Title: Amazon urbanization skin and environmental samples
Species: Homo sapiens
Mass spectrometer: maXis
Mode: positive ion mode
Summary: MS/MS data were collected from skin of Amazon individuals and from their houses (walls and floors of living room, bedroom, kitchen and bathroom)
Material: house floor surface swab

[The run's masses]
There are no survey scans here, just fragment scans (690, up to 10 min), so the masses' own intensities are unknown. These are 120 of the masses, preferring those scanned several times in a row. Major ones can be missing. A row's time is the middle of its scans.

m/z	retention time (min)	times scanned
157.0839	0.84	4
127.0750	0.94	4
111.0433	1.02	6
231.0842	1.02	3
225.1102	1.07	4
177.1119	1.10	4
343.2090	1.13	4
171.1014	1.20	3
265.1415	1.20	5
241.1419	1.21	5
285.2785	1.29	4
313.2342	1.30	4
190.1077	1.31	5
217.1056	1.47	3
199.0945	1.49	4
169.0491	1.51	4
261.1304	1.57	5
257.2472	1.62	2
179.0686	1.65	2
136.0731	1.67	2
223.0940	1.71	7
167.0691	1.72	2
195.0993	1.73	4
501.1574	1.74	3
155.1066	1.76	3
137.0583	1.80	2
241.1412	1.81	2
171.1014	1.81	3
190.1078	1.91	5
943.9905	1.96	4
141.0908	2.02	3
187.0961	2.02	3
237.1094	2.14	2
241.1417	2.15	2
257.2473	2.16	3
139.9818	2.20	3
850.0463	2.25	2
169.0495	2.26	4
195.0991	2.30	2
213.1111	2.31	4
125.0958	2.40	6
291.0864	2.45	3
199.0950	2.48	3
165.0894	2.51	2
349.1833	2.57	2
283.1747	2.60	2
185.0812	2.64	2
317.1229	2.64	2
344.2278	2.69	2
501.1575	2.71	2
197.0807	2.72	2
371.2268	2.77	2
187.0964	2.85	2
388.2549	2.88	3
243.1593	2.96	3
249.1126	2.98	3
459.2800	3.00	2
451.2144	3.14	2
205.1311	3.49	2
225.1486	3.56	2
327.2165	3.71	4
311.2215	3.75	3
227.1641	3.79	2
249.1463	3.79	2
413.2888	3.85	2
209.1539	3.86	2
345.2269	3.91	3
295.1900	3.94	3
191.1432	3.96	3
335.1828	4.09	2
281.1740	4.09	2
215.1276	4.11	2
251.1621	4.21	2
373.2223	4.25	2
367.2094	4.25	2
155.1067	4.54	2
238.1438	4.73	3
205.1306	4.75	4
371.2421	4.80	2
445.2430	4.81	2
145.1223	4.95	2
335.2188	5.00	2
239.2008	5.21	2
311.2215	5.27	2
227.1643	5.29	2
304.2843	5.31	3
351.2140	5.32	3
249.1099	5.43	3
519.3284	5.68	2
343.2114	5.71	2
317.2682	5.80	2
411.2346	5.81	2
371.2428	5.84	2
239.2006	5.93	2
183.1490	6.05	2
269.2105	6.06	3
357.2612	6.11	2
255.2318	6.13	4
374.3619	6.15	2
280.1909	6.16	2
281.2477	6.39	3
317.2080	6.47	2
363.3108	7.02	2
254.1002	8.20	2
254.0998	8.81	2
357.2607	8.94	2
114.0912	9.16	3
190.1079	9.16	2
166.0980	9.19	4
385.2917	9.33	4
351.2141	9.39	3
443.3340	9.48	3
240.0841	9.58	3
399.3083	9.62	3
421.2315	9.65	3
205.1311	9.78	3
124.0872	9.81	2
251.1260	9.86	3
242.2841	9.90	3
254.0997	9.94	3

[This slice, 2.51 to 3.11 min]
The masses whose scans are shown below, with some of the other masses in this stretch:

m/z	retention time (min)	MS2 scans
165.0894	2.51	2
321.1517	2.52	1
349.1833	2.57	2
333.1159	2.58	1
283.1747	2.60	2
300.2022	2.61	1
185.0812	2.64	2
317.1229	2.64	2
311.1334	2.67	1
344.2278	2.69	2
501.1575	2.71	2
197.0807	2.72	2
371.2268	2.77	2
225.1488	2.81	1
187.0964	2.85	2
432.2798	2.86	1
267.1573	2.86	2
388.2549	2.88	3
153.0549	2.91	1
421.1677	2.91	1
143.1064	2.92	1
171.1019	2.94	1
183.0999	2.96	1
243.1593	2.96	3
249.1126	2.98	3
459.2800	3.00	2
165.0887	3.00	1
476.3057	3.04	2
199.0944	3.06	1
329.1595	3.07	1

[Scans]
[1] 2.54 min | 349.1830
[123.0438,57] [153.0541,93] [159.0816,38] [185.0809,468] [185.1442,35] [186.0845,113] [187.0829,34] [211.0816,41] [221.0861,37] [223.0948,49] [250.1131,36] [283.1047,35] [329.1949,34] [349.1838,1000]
No formula scored well. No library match.

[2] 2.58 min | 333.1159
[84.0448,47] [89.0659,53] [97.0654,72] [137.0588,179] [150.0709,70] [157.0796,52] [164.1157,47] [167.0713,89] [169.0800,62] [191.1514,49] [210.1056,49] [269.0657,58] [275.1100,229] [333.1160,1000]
By mass alone: 97.0654 C6H9O+, 84.0448 C4H6NO+. Commonly read as 84.0448 (glutamate or glutamine fragment), though other structures fit. No formula scored well. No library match.

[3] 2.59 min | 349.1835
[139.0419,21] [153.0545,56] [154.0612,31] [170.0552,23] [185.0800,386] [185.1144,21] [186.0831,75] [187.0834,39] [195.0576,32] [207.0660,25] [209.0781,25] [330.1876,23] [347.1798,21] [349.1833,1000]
Tentatively heptaethylene glycol, OCCOCCOCCOCCOCCOCCOCCO (C14H30O8, [M+Na]+). Another ion of the same compound would help confirm this. Confidence 0.51.
Assigned peaks:
153.0545: C8H9O3+
185.0800: C9H13O4+
185.1144: C8H18NaO3+ (C6H12O5 lost)
349.1833: precursor

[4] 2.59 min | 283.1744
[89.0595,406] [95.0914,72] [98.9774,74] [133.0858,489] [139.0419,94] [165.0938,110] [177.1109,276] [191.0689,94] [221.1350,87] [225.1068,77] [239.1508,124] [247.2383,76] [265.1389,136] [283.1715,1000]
By mass alone: 89.0595 C4H9O2+. Commonly read as 89.0595 (polyethylene glycol unit), though other structures fit. Ranked ion formulas (unconfirmed): C12H27O7+, score 0.10. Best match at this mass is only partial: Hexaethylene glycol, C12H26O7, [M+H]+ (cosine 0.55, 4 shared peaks).

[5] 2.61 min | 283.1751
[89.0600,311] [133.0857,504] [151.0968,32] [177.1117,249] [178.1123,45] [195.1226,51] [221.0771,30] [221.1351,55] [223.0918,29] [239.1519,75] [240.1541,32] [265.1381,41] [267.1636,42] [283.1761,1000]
Tentatively Hexaethylene glycol, OCCOCCOCCOCCOCCOCCO (C12H26O7, [M+H]+). A better scan would help confirm this. Confidence 0.58.
Chance of each structure for C12H26O7 [M+H]+:
Hexaethylene glycol, OCCOCCOCCOCCOCCOCCO, p=58%
not listed, p=42%
Assigned peaks:
89.0600: C4H9O2+ (C8H18O5 lost)
133.0857: C6H13O3+ (C6H14O4 lost)
151.0968: C6H15O4+ (C6H12O3 lost)
177.1117: C8H17O4+ (C4H10O3 lost)
195.1226: C8H19O5+ (C4H8O2 lost)
283.1761: precursor

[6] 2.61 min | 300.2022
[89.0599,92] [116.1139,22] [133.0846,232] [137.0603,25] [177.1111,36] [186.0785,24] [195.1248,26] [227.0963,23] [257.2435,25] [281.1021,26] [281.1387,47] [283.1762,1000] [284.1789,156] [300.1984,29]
Appears at about the same time as scan 5, and the two masses fit one molecule, C12H26O7, as [M+H]+ there and [M+NH4]+ here. The ion is then C12H30NO7+.
Assigned peaks:
89.0599: C4H9O2+
283.1762: C12H27O7+ (NH3 lost)
300.1984: precursor

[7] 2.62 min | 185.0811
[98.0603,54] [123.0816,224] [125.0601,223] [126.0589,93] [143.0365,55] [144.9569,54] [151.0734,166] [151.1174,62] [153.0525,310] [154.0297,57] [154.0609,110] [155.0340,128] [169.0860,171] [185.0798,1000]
Ion C9H13O4+, likely [M+H]+ of C9H12O4; structure open.

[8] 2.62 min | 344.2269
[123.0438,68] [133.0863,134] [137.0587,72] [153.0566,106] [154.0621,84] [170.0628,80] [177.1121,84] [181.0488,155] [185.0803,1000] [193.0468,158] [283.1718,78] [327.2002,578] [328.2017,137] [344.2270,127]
Likely heptaethylene glycol, OCCOCCOCCOCCOCCOCCOCCO (C14H30O8, [M+NH4]+). A better scan would help confirm this. Confidence 0.78.
Chance of each structure for C14H30O8 [M+NH4]+:
heptaethylene glycol, OCCOCCOCCOCCOCCOCCOCCO, p=78%
not listed, p=22%
Assigned peaks:
123.0438: C7H7O2+
133.0863: C6H13O3+ (*CCOCCOCCO)
137.0587: C8H9O2+
177.1121: C8H17O4+ (*CCOCCOCCOCCO)
185.0803: C9H13O4+
327.2002: C14H31O8+ (NH3 lost)
344.2270: precursor

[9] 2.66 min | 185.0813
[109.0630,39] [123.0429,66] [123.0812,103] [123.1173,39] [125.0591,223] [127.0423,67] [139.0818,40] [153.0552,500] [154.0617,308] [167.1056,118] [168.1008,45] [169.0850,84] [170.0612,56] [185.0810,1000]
Ion C9H13O4+, likely [M+H]+ of C9H12O4; structure open. Confidence 0.88.
Chance of each structure for C9H12O4 [M+H]+:
3,4,5-Trimethoxyphenol, COc1cc(O)cc(OC)c1OC, p=23%
2,3,5-trimethoxyphenol, COc1cc(O)c(OC)c(OC)c1, p=5%
not listed, p=72%
Assigned peaks:
123.0429: C7H7O2+ (C2H6O2 lost)
123.0812: C8H11O+ (CH2O3 lost)
125.0591: C7H9O2+ (C2H4O2 lost)
153.0552: C8H9O3+ (CH4O lost)
154.0617: C8H10O3+•
185.0810: precursor

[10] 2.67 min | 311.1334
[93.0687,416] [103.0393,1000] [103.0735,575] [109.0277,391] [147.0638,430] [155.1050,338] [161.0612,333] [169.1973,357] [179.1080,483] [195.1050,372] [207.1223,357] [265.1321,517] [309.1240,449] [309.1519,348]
Ion formula probably C12H23O9+. Much of the strong signal is not assigned to this ion.

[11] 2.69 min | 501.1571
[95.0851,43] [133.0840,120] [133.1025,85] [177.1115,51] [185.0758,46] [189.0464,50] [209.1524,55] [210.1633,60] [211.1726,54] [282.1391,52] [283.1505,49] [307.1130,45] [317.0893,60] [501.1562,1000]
Ion formula probably C20H30NaO13+. Another ion of the same compound would help confirm this.

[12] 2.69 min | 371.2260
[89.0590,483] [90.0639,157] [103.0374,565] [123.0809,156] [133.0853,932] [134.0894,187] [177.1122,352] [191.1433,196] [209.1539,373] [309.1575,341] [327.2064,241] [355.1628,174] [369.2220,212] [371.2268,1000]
Ion formula probably C16H35O9+. A better scan would help confirm this.

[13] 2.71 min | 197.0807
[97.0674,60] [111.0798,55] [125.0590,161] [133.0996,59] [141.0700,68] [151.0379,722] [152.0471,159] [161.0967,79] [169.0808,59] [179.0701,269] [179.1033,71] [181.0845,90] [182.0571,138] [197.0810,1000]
Ion C10H13O4+, likely [M+H]+ of C10H12O4; structure open. Confidence 0.82.
Assigned peaks:
111.0798: C7H11O+ (C3H2O3 lost)
125.0590: C7H9O2+ (C3H4O2 lost)
151.0379: C8H7O3+ (C2H6O lost)
152.0471: C8H8O3+•
179.0701: C10H11O3+ (H2O lost)
182.0571: C9H10O4+•
197.0810: precursor

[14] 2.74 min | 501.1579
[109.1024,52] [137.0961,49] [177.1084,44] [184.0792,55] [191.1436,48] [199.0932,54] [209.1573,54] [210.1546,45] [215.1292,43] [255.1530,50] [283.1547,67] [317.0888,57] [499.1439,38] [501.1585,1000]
Ion formula probably C20H30NaO13+. This spectrum alone may not be enough to confirm it. Confidence 0.75.
Assigned peaks:
137.0961: C9H13O+
191.1436: C13H19O+
199.0932: C8H16NaO4+
215.1292: C11H19O4+
283.1547: C15H23O5+
317.0888: C13H17O9+ (C7H13NaO4 lost)
501.1585: precursor

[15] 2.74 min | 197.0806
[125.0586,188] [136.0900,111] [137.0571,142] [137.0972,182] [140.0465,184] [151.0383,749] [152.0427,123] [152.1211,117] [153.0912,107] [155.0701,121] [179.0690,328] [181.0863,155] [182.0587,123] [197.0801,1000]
Ion C10H13O4+, likely [M+H]+ of C10H12O4; structure open. Confidence 0.77.
Assigned peaks:
125.0586: C7H9O2+ (C3H4O2 lost)
140.0465: C7H8O3+•
151.0383: C8H7O3+ (C2H6O lost)
153.0912: C9H13O2+ (CO2 lost)
155.0701: C8H11O3+ (C2H2O lost)
179.0690: C10H11O3+ (H2O lost)
197.0801: precursor

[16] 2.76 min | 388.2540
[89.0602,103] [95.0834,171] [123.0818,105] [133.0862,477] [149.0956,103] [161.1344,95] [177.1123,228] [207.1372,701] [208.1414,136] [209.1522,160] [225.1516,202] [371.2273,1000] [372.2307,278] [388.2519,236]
Likely Octaethylene glycol, OCCOCCOCCOCCOCCOCCOCCOCCO (C16H34O9, [M+NH4]+). Confidence 0.81. Likely class: Organooxygen compounds.
Chance of each structure for C16H34O9 [M+NH4]+:
Octaethylene glycol, OCCOCCOCCOCCOCCOCCOCCOCCO, p=81%
not listed, p=19%
Assigned peaks:
89.0602: C4H9O2+ (*CCOCCO)
133.0862: C6H13O3+ (*CCOCCOCCO)
149.0956: C10H13O+
177.1123: C8H17O4+ (*CCOCCOCCOCCO)
207.1372: C13H19O2+
209.1522: C13H21O2+
371.2273: C16H35O9+ (NH3 lost)
388.2519: precursor

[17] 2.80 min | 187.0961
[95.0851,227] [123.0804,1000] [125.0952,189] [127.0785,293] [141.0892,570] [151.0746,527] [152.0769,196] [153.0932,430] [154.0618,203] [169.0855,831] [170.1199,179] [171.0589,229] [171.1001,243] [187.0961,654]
Composition C9H15O4+; not identified further.

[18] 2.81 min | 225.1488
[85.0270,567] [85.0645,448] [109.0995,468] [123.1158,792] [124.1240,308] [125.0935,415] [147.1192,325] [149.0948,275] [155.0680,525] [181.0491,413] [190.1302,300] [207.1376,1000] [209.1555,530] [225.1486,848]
Composition C13H21O3+; not identified further. A better scan would help confirm this.

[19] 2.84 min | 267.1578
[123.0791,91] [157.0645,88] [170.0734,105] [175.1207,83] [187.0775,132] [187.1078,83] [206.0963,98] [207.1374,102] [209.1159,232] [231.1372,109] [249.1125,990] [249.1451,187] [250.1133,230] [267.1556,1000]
Losses from the precursor: 2 H2O to 231.1372, C2H4O2 to 207.1374. No formula scored well. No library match.

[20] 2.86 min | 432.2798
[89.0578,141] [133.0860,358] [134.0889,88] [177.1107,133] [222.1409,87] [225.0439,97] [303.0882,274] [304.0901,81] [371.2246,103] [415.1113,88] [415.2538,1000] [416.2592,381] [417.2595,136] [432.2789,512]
Ion formula probably C18H42NO10+. This spectrum alone may not be enough to confirm it. Confidence 0.69.
Chance of each structure for C18H38O10 [M+NH4]+:
Nonaethylene glycol, OCCOCCOCCOCCOCCOCCOCCOCCOCCO, p=48%
not listed, p=52%
Assigned peaks:
133.0860: C6H13O3+
415.2538: C18H39O10+ (NH3 lost)
432.2789: precursor

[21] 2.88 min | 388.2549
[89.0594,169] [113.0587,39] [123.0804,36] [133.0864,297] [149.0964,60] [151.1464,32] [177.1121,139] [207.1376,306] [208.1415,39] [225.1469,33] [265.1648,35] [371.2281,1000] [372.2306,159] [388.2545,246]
Likely Octaethylene glycol, OCCOCCOCCOCCOCCOCCOCCOCCO (C16H34O9, [M+NH4]+). Confidence 0.84. Likely class: Organooxygen compounds.
Chance of each structure for C16H34O9 [M+NH4]+:
Octaethylene glycol, OCCOCCOCCOCCOCCOCCOCCOCCO, p=84%
not listed, p=16%
Assigned peaks:
89.0594: C4H9O2+ (*CCOCCO)
133.0864: C6H13O3+ (*CCOCCOCCO)
149.0964: C10H13O+
177.1121: C8H17O4+ (*CCOCCOCCOCCO)
207.1376: C13H19O2+
371.2281: C16H35O9+ (NH3 lost)
388.2545: precursor

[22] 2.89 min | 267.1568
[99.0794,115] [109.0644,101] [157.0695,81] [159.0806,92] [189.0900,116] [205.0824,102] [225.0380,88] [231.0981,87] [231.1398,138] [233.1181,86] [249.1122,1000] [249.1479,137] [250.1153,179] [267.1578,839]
No formula scored well. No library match.

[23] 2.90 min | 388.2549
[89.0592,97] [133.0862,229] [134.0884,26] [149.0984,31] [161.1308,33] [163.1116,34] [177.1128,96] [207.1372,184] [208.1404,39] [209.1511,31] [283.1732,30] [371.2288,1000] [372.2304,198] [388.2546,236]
Likely Octaethylene glycol, OCCOCCOCCOCCOCCOCCOCCOCCO (C16H34O9, [M+NH4]+). Confidence 0.85. Likely class: Organooxygen compounds.
Chance of each structure for C16H34O9 [M+NH4]+:
Octaethylene glycol, OCCOCCOCCOCCOCCOCCOCCOCCO, p=85%
not listed, p=15%
Assigned peaks:
89.0592: C4H9O2+ (*CCOCCO)
133.0862: C6H13O3+ (*CCOCCOCCO)
177.1128: C8H17O4+ (*CCOCCOCCOCCO)
207.1372: C13H19O2+
371.2288: C16H35O9+ (NH3 lost)
388.2546: precursor

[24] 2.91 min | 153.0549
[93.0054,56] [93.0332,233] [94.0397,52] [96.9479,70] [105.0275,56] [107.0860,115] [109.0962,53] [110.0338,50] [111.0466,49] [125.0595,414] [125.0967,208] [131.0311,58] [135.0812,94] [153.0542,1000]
Ion C8H9O3+, likely [M+H]+ of C8H8O3; structure open.

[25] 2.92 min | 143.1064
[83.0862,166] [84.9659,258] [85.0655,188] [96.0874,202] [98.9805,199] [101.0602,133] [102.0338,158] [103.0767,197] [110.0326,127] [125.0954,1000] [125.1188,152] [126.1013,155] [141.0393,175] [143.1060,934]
Composition C8H15O2+; not identified further.

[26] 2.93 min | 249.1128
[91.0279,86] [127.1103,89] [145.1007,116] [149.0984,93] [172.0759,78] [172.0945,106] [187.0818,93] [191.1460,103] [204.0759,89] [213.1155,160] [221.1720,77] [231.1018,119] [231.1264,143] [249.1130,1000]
Ion formula probably C14H17O4+. A better scan would help confirm this.

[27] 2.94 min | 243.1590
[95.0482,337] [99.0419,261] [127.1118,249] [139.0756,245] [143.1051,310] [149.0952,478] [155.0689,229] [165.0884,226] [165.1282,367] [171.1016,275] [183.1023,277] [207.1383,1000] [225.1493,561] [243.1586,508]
Ion C13H23O4+, likely [M+H]+ of C13H22O4; structure open.

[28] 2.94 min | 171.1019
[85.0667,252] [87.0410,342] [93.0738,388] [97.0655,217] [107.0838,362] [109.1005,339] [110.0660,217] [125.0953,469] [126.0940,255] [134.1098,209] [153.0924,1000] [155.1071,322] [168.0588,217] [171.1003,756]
Composition C9H15O3+; not identified further. Much of the strong signal is not assigned to this ion.

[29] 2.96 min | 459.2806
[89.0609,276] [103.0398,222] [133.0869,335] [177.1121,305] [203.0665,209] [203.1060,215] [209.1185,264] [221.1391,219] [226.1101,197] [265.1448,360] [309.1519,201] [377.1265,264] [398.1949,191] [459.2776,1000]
Composition C20H43O11+; not identified further. A better scan would help confirm this. Much of the strong signal is not assigned to this ion.

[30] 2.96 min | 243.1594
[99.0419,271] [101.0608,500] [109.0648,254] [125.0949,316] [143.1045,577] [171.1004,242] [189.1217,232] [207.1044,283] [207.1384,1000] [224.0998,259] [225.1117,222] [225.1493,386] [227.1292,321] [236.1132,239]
Ion formula probably C13H23O4+. Much of the strong signal is not assigned to this ion.

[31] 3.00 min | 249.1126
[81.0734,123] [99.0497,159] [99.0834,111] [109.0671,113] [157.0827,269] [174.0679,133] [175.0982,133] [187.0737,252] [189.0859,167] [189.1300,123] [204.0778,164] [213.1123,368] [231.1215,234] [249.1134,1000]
Ion formula probably C14H17O4+.

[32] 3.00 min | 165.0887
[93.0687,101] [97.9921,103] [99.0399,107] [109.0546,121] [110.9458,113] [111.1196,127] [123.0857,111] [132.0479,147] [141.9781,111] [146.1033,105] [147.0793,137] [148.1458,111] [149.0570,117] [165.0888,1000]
Composition C8H14NaO2+; not identified further. Another ion of the same compound would help confirm this.

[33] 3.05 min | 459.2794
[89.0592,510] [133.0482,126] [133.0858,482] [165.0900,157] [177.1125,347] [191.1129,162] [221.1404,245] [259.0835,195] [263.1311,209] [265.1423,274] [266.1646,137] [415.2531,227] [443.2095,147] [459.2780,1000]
Likely decaethylene glycol, OCCOCCOCCOCCOCCOCCOCCOCCOCCOCCO (C20H42O11, [M+H]+).

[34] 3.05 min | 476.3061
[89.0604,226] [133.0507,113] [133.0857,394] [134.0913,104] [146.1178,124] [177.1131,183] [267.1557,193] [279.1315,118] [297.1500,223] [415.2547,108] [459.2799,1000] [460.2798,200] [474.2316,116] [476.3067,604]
Elutes with scan 33, and together they fit one molecule, C20H42O11, as [M+H]+ there and [M+NH4]+ here. Likely decaethylene glycol, OCCOCCOCCOCCOCCOCCOCCOCCOCCOCCO (C20H42O11, [M+NH4]+). Confidence 0.85.
Chance of each structure for C20H42O11 [M+NH4]+:
decaethylene glycol, OCCOCCOCCOCCOCCOCCOCCOCCOCCOCCO, p=85%
not listed, p=15%
Assigned peaks:
89.0604: C4H9O2+ (*CCOCCO)
133.0507: C5H9O4+
133.0857: C6H13O3+ (*CCOCCOCCO)
177.1131: C8H17O4+ (*CCOCCOCCOCCO)
415.2547: C18H39O10+ (*OCCOCCOCCOCCOCCOCCOCCOCCOCCO)
459.2799: C20H43O11+ (NH3 lost)
476.3067: precursor

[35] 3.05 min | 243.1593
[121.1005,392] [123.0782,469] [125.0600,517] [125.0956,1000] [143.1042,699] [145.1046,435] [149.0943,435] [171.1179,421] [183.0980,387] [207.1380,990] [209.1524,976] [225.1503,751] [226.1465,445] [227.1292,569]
Ion formula probably C13H23O4+. Much of the strong signal is not assigned to this ion.

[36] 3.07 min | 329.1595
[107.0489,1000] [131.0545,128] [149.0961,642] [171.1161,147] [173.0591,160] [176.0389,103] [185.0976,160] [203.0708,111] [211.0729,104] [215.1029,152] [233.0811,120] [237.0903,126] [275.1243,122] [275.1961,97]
Ion C16H25O7+, likely [M+H]+ of C16H24O7; structure open. Confidence 0.82.
Chance of each structure for C16H24O7 [M+H]+:
CC(O)CCc1ccc(OC2OC(CO)C(O)C(O)C2O)cc1, p=15%
Rhododendrin, CC(CCc1ccc(O)cc1)OC1OC(CO)C(O)C(O)C1O, p=15%
not listed, p=70%
Assigned peaks:
107.0489: C7H7O+
149.0961: C10H13O+ (C6H12O6 lost)
171.1161: C13H15+
173.0591: C11H9O2+
233.0811: C13H13O4+

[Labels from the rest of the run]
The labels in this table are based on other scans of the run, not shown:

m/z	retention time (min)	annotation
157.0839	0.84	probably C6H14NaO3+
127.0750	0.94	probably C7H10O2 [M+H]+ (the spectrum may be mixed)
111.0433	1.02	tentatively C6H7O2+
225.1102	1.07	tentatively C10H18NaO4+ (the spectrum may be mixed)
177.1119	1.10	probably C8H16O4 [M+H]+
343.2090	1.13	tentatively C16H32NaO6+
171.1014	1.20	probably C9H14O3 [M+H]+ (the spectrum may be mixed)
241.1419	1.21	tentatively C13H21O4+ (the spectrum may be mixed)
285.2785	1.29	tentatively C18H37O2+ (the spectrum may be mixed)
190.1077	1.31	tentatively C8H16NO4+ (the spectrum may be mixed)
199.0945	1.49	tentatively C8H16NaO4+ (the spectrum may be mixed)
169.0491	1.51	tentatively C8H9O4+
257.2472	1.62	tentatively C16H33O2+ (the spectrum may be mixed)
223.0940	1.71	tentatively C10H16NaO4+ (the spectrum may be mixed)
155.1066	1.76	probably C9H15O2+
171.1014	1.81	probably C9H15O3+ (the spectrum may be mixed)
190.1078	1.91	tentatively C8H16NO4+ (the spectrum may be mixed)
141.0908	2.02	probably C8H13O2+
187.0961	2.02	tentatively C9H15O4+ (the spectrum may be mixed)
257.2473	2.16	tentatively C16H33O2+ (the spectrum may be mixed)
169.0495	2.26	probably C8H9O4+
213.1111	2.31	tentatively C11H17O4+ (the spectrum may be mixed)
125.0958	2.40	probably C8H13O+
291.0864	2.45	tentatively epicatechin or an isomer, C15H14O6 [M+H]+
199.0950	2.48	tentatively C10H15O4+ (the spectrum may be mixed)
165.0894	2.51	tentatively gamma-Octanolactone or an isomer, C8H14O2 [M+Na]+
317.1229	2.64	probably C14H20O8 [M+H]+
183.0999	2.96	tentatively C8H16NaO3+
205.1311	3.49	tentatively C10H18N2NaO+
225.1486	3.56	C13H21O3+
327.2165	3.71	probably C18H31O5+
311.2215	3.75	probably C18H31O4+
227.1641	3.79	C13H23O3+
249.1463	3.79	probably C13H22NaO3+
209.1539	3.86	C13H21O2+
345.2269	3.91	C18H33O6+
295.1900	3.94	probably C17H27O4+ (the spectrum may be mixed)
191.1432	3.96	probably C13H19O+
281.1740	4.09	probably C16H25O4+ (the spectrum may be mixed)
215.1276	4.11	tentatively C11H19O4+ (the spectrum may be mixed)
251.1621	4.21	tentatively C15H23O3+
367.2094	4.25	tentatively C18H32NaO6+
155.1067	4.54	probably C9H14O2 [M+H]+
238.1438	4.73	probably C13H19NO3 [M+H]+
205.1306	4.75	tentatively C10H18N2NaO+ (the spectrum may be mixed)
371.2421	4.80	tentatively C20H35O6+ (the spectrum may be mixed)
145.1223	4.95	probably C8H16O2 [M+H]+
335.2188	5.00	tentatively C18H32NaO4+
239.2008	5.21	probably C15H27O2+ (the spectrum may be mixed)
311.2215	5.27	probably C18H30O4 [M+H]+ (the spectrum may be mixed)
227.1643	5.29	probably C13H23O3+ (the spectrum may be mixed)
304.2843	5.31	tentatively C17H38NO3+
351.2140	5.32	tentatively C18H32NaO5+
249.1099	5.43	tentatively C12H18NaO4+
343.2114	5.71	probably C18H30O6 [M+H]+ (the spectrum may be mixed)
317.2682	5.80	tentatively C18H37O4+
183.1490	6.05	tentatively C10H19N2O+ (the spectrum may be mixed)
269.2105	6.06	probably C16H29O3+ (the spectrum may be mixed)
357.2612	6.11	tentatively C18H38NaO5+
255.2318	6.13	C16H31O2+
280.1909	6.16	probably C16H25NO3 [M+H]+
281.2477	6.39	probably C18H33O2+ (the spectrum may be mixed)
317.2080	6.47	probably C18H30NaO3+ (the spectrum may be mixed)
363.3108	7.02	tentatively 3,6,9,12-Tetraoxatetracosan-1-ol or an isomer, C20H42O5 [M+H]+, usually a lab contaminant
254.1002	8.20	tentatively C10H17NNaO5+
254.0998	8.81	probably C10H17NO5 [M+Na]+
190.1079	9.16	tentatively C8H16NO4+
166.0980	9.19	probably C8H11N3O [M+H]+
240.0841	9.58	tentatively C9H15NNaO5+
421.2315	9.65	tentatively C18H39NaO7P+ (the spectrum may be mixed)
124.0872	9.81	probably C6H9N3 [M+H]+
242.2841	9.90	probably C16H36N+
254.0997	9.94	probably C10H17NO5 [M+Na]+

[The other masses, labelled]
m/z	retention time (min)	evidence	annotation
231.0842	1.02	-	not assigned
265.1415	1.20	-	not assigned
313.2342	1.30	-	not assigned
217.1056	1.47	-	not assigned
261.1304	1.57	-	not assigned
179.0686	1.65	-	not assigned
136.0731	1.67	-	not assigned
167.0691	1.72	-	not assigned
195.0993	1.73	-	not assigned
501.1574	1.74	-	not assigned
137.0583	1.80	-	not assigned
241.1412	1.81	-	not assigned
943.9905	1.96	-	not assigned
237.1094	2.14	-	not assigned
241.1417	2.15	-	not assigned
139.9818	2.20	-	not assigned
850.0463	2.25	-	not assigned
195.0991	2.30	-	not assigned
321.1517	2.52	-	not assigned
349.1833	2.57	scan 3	tentatively heptaethylene glycol, C14H30O8 [M+Na]+, usually a lab contaminant
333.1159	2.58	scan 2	not assigned
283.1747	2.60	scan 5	tentatively Hexaethylene glycol, C12H26O7 [M+H]+, usually a lab contaminant
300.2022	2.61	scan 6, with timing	probably [M+NH4]+ of the molecule that gives 283.1747 (tentatively Hexaethylene glycol), usually a lab contaminant
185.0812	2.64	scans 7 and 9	probably C9H12O4 [M+H]+
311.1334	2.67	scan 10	tentatively C12H23O9+ (the spectrum may be mixed)
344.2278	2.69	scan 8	likely heptaethylene glycol, C14H30O8 [M+NH4]+, usually a lab contaminant
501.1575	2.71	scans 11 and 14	tentatively C20H30NaO13+
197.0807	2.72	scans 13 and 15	probably C10H12O4 [M+H]+
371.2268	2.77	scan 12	tentatively C16H35O9+
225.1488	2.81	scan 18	probably C13H21O3+
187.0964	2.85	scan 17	probably C9H15O4+
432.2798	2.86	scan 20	tentatively C18H42NO10+
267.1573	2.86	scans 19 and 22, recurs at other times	not assigned (perhaps background, or a peak's tail)
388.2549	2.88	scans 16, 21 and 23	likely Octaethylene glycol, C16H34O9 [M+NH4]+, usually a lab contaminant
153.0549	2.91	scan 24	probably C8H8O3 [M+H]+
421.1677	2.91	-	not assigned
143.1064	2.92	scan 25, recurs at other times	probably C8H15O2+ (perhaps background, or a peak's tail)
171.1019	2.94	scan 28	probably C9H15O3+ (the spectrum may be mixed)
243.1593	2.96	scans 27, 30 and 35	probably C13H22O4 [M+H]+
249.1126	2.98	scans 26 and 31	tentatively C14H17O4+
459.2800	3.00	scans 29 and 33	likely decaethylene glycol, C20H42O11 [M+H]+, usually a lab contaminant
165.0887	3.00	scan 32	probably C8H14NaO2+
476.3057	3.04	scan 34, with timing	probably [M+NH4]+ of the molecule that gives 459.2800 (likely decaethylene glycol), usually a lab contaminant
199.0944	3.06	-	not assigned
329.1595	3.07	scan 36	probably C16H24O7 [M+H]+
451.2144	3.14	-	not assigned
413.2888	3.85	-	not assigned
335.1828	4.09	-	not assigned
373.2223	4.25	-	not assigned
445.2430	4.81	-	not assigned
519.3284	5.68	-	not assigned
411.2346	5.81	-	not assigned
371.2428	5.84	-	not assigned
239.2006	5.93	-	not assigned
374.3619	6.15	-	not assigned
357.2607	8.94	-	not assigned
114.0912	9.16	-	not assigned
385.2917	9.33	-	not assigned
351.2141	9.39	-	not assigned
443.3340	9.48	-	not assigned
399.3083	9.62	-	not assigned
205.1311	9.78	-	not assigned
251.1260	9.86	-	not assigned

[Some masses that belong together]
- At 2.60 min, 2 masses probably come from one molecule, tentatively Hexaethylene glycol (C12H26O7), usually a lab contaminant: 283.1747 [M+H]+ and 300.2022 [M+NH4]+.
- At 3.00 min, 2 masses probably come from one molecule, likely decaethylene glycol (C20H42O11), usually a lab contaminant: 459.2800 [M+H]+ and 476.3057 [M+NH4]+.